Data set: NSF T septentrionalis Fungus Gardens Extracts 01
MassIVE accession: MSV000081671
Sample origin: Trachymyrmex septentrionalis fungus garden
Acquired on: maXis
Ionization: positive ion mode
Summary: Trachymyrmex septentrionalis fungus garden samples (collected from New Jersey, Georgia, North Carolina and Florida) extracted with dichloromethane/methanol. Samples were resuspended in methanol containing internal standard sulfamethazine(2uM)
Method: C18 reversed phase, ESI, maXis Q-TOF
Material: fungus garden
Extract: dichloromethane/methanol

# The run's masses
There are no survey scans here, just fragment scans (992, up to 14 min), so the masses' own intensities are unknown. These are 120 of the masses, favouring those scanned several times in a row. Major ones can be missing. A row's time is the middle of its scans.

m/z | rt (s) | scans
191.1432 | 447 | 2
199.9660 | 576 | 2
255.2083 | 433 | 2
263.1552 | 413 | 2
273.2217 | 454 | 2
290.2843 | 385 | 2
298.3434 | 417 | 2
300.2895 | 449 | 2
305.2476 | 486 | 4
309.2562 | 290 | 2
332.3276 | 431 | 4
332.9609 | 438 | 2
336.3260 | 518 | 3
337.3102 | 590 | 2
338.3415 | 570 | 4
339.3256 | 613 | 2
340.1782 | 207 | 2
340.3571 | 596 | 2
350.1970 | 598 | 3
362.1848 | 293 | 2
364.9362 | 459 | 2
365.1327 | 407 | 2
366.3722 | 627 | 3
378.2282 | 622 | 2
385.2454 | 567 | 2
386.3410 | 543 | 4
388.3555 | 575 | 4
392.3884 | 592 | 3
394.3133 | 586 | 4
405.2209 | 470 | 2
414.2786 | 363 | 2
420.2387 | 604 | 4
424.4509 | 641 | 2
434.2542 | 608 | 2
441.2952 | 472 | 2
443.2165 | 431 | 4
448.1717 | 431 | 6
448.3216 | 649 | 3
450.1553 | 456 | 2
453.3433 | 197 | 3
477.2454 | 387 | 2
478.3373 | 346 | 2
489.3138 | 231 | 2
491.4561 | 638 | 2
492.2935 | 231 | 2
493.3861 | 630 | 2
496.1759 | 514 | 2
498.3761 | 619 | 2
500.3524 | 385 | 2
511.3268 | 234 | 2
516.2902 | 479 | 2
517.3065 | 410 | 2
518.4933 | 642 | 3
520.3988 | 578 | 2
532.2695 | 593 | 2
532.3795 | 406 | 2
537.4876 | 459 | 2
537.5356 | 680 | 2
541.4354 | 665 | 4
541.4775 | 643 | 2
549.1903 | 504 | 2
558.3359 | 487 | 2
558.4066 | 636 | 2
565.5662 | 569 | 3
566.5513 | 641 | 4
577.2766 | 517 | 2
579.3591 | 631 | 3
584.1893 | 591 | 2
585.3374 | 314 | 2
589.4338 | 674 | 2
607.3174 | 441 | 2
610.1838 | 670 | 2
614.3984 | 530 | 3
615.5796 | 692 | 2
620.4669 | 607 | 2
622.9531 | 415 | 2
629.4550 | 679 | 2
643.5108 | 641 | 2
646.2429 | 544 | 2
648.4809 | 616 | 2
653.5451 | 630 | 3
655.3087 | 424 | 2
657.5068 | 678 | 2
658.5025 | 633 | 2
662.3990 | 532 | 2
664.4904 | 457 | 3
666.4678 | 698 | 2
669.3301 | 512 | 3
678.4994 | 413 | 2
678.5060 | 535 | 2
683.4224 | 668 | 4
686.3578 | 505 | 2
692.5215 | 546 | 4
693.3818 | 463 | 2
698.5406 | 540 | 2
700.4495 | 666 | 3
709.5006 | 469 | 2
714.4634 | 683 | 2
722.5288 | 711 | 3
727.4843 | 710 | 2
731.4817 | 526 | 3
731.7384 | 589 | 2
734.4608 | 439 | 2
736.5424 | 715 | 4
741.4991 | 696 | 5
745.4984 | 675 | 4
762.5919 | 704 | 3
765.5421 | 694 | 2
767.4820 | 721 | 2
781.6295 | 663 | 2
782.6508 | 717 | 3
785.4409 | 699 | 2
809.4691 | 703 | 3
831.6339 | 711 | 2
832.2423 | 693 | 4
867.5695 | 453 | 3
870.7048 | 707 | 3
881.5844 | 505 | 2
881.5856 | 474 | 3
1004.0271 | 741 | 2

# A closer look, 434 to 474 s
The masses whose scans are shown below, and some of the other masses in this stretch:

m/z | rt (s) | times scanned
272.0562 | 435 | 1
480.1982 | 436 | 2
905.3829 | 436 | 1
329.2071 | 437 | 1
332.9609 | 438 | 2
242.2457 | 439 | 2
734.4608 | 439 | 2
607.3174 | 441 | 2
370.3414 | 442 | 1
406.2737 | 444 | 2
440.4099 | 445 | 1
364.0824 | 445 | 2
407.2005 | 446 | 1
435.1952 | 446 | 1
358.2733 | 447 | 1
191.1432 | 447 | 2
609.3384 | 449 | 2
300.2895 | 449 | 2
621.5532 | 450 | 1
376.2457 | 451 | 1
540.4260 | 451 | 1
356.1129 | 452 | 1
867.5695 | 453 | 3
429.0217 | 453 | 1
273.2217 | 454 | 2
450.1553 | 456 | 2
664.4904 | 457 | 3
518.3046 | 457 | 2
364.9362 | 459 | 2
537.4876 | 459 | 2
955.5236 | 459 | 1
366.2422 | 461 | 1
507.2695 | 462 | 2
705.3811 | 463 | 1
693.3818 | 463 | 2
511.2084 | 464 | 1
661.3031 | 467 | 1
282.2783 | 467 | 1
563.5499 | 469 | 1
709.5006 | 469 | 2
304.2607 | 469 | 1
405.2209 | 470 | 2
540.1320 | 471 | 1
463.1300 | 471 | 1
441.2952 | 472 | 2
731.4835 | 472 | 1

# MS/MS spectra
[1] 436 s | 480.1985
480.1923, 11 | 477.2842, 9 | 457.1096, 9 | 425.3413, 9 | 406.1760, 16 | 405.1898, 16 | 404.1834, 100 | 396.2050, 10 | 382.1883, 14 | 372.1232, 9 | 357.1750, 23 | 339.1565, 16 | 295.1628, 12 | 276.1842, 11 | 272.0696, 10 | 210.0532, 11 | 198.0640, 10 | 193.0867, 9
Ion formula probably C25H31NNaO7+. Estimated probability 0.57.
Peaks: 193.0867 C11H13O3+; 198.0640 C11H11NaO2+•; 210.0532 C11H9NNaO2+; 339.1565 C19H24NaO4+

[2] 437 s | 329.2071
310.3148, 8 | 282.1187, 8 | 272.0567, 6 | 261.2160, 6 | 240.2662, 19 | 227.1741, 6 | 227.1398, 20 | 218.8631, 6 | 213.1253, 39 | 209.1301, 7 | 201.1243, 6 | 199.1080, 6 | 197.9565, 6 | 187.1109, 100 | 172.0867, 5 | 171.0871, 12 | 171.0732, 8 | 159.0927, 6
Unassigned.

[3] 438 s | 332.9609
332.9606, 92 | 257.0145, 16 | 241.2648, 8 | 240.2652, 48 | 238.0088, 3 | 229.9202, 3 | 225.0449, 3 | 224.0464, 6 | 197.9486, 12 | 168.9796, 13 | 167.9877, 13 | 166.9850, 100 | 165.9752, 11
Reads as inorganic or metal-containing ion. Estimated probability 0.80.

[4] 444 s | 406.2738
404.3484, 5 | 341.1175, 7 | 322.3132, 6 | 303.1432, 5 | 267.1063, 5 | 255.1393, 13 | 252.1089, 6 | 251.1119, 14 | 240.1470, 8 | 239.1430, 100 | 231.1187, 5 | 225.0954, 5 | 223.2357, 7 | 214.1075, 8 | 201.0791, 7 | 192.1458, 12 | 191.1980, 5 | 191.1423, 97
Ion formula probably C27H36NO2+. A better scan would help confirm this. Estimated probability 0.71.
Peaks: 191.1423 C13H19O+; 239.1430 C17H19O+

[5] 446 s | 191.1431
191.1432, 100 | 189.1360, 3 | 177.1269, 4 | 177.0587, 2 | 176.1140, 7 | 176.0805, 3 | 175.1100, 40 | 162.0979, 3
The ion is C13H19O+. A better scan would help confirm this.

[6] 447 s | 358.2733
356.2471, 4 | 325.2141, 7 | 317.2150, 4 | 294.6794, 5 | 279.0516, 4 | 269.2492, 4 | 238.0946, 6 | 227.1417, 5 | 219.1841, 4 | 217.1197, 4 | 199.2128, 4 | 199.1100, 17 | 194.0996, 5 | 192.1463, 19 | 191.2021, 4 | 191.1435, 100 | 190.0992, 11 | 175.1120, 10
Ion C23H36NO2+, likely [M+NH4]+ of C23H32O2; structure open. Estimated probability 0.89. Class: Benzene and substituted derivatives.
Possible structures for C23H32O2 [M+NH4]+ (probability): CC(C)(C)c1cc(C(C)(C)c2ccc(O)c(C(C)(C)C)c2)ccc1O (9%); Cc1cc(O)c(C(C)C)cc1C(C)(C)c1cc(C(C)C)c(O)cc1C (4%); none of these (87%)
Peaks: 175.1120 C12H15O+; 190.0992 C12H14O2+•; 191.1435 C13H19O+

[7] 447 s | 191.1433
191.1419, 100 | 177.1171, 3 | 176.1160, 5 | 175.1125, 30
The ion is C13H19O+. A better scan would help confirm this. Estimated probability 0.91.
Possible structures for C13H18O [M+H]+ (probability): 3-(4-Isopropylphenyl)isobutyraldehyde, CC(C=O)Cc1ccc(C(C)C)cc1 (21%); 1,3,8-trimethyl-4,6,7,8-tetrahydro-3H-naphthalen-2-one, CC1=C2C(=CCCC2C)CC(C)C1=O (6%); none of these (73%)
Peaks: 175.1125 C12H15O+; 191.1419 precursor

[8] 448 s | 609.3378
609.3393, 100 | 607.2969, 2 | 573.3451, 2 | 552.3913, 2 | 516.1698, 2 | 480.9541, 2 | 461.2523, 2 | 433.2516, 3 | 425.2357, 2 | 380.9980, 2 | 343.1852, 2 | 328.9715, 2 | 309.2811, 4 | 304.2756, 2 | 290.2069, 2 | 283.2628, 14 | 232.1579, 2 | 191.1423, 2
Ion formula probably C34H50NaO8+. Another ion of the same compound would help confirm this.

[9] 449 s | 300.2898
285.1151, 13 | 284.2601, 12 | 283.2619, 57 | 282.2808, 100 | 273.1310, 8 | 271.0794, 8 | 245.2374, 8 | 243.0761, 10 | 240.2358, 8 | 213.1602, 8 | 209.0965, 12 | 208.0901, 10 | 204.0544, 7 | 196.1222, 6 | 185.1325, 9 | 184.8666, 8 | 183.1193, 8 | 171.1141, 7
The ion is C18H38NO2+. A better scan would help confirm this.

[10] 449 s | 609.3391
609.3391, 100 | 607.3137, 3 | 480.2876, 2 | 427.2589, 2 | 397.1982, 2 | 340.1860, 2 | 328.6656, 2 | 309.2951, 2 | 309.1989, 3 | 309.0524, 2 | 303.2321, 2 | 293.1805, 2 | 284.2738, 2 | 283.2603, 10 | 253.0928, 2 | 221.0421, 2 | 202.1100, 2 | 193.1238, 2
Ion formula probably C34H50NaO8+. Another ion of the same compound would help confirm this.

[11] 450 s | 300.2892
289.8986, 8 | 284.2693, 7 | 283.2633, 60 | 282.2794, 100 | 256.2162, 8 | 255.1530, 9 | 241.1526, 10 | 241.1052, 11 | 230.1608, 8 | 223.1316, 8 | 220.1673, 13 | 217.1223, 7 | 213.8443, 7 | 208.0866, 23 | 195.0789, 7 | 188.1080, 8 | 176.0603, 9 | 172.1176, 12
Ion C18H38NO2+, likely [M+H]+ of C18H37NO2; structure open. Estimated probability 0.82.
Possible structures for C18H37NO2 [M+H]+ (probability): Palmitoylethanolamide, CCCCCCCCCCCCCCCC(=O)NCCO (24%); none of these (76%)
Peaks: 282.2794 C18H36NO+; 283.2633 C18H35O2+

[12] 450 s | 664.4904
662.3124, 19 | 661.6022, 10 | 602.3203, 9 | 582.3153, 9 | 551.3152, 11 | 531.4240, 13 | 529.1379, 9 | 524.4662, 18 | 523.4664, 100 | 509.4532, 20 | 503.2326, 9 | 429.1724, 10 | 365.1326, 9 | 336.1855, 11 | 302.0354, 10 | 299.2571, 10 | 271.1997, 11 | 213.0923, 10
Ion formula probably C35H71NO8P+.

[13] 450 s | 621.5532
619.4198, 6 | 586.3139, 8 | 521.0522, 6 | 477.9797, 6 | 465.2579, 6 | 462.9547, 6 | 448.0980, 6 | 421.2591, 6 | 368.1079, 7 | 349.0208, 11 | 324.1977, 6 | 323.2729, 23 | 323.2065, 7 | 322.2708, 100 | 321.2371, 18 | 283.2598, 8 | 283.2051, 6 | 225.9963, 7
Comes out with scan 11, and the two masses fit one molecule, C18H37NO2, as [M+H]+ there and [2M+Na]+ here. That would make the ion C36H74N2NaO4+.
Peaks: 322.2708 C18H37NNaO2+

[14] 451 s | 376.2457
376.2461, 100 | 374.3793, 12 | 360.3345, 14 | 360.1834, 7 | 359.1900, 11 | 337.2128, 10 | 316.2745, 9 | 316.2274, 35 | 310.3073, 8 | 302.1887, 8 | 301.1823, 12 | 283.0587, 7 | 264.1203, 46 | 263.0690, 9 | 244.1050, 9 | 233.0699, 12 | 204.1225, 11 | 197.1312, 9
Ion formula probably C20H35NNaO4+. A better scan would help confirm this.

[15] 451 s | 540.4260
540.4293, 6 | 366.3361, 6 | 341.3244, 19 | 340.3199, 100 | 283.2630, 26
Ion C31H58NO6+, likely [M+H]+ of C31H57NO6; structure open. Estimated probability 0.80. Class: Fatty Acyls.
Possible structures for C31H57NO6 [M+H]+ (probability): CCCCCCCCCCCCCCCC(=O)OCCN1C(C)(C)CC(OC(=O)CCC(=O)O)CC1(C)C (in silico) (23%); none of these (77%)
Peaks: 283.2630 C18H35O2+; 340.3199 C21H42NO2+; 366.3361 C23H44NO2+; 540.4293 precursor

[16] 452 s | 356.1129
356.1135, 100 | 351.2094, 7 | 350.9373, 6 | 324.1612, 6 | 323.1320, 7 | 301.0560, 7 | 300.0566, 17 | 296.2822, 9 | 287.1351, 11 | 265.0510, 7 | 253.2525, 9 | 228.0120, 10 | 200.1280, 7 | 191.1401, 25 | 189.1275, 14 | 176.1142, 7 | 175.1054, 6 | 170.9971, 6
Ion formula probably C20H22NOS2+. A better scan would help confirm this.

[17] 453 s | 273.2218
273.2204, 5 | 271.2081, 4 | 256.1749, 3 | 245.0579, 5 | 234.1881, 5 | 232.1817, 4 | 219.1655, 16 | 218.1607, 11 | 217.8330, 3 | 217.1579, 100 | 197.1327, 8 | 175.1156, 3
Ion C19H29O+, likely [M+H]+ of C19H28O; structure open. A better scan would help confirm this. Estimated probability 0.80.
Peaks: 217.1579 C15H21O+; 273.2204 precursor

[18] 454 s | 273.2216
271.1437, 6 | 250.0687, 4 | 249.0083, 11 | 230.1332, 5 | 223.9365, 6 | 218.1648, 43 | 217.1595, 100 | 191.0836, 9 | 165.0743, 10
Ion C19H29O+, likely [M+H]+ of C19H28O; structure open. A better scan would help confirm this. Estimated probability 0.80.
Peaks: 217.1595 C15H21O+

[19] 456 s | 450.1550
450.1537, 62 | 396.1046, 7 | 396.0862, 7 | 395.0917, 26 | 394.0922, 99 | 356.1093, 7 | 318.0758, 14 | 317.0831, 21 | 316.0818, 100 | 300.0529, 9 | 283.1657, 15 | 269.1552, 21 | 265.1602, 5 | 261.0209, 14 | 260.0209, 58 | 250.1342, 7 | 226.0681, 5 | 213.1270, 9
Ion formula probably C26H28NO2S2+. Estimated probability 0.71.
Peaks: 213.1270 C15H17O+; 226.0681 C14H12NS+; 316.0818 C17H18NOS2+; 356.1093 C23H18NOS+; 394.0922 C22H20NO2S2+; 450.1537 precursor

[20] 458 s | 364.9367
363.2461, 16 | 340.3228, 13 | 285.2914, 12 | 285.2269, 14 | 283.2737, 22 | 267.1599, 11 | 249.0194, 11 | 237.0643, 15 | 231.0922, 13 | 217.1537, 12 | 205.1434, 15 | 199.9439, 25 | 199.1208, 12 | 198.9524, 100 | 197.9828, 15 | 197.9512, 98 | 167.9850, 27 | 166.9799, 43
Reads as inorganic or metal-containing ion. A better scan would help confirm this. Estimated probability 0.68.

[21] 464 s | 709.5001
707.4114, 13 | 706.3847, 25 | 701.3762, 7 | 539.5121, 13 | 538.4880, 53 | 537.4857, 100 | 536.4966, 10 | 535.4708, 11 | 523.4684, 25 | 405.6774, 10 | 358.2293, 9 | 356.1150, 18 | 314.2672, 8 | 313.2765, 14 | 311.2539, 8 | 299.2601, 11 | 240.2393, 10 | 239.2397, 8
Ion C37H74O10P+, likely [M+H]+ of C37H73O10P; structure open. Estimated probability 0.86. Class: Glycerophospholipids.
Peaks: 535.4708 C34H63O4+; 537.4857 C34H65O4+

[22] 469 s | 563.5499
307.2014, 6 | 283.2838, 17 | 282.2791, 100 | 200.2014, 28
Ion formula probably C36H71N2O2+. A better scan would help confirm this. Estimated probability 0.81.
Peaks: 200.2014 C12H26NO+; 282.2791 C18H36NO+

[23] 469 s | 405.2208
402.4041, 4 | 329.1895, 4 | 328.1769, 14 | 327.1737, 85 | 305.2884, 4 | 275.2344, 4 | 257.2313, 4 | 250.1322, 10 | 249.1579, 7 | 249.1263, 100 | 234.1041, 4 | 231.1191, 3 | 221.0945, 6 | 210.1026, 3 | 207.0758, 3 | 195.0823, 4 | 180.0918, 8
Formula candidates: C22H33N2O3S+, score 0.15. Precursor loses C6H6 to 327.1737.

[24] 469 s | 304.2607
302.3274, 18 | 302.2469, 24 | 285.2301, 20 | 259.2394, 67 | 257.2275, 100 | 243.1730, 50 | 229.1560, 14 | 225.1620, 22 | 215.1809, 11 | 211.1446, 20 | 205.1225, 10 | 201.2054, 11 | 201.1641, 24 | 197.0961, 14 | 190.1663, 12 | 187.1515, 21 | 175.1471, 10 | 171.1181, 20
The ion is C18H35NNaO+. Another ion of the same compound would help confirm this. Much of the strong signal is not assigned to this ion.

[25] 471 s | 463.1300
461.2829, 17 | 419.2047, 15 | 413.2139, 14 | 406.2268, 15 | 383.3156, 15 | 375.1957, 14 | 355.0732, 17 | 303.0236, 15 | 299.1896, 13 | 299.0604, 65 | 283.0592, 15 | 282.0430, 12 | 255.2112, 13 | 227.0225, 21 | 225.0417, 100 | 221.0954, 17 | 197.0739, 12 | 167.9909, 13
Ion formula probably C23H22F3N2O3S+. Estimated probability 0.65.
Peaks: 299.0604 C16H13NO3S+•; 303.0236 C14H8FN2O3S+; 355.0732 C16H14F3N2O2S+

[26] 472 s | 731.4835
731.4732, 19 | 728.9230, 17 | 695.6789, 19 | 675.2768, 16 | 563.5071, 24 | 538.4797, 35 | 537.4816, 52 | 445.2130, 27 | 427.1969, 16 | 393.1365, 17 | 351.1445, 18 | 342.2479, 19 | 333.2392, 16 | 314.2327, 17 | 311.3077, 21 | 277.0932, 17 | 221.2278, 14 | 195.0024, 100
Comes out with scan 21, and together they fit one molecule, C37H73O10P, as [M+H]+ there and [M+Na]+ here. So this ion is probably C37H73NaO10P+.

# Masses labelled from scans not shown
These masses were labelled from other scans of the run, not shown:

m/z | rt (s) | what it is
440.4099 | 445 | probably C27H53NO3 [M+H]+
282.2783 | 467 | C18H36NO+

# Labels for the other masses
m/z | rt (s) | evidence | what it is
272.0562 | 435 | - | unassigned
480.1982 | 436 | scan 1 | tentatively C25H31NNaO7+
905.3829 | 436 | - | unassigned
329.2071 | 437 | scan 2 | unassigned
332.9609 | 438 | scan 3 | probably an inorganic or metal-containing ion
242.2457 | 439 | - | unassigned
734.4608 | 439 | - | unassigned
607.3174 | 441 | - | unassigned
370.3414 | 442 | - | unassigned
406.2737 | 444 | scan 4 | tentatively C27H36NO2+
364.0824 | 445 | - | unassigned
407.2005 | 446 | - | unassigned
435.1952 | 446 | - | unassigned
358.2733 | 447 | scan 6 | probably C23H32O2 [M+NH4]+
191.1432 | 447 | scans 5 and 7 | probably C13H19O+
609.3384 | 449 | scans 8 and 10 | tentatively C34H50NaO8+
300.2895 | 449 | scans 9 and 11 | probably C18H37NO2 [M+H]+
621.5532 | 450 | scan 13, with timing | probably [2M+Na]+ of the molecule that gives 300.2895 (C18H37NO2)
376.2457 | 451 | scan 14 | tentatively C20H35NNaO4+
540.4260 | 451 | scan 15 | probably C31H57NO6 [M+H]+
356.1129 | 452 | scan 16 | tentatively C20H22NOS2+
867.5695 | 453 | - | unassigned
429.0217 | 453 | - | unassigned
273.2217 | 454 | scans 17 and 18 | probably C19H28O [M+H]+
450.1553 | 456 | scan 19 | tentatively C26H28NO2S2+
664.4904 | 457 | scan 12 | tentatively C35H71NO8P+
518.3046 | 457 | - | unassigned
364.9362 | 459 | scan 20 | probably an inorganic or metal-containing ion
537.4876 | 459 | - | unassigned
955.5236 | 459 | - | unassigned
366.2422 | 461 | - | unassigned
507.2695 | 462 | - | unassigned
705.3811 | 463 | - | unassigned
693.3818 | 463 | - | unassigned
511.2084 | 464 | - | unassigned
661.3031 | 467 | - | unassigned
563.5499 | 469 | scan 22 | tentatively C36H71N2O2+
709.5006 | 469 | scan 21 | probably C37H73O10P [M+H]+
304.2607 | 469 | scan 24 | probably C18H35NNaO+ (the spectrum may be mixed)
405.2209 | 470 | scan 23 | unassigned
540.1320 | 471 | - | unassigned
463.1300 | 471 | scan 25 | tentatively C23H22F3N2O3S+
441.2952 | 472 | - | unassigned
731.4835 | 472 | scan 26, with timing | probably [M+Na]+ of the molecule that gives 709.5006 (C37H73O10P)

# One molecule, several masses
- At 449 s, 2 masses probably come from one molecule, C18H37NO2: 300.2895 [M+H]+ and 621.5532 [2M+Na]+.
- At 469 s, 2 masses probably come from one molecule, C37H73O10P: 709.5006 [M+H]+ and 731.4835 [M+Na]+.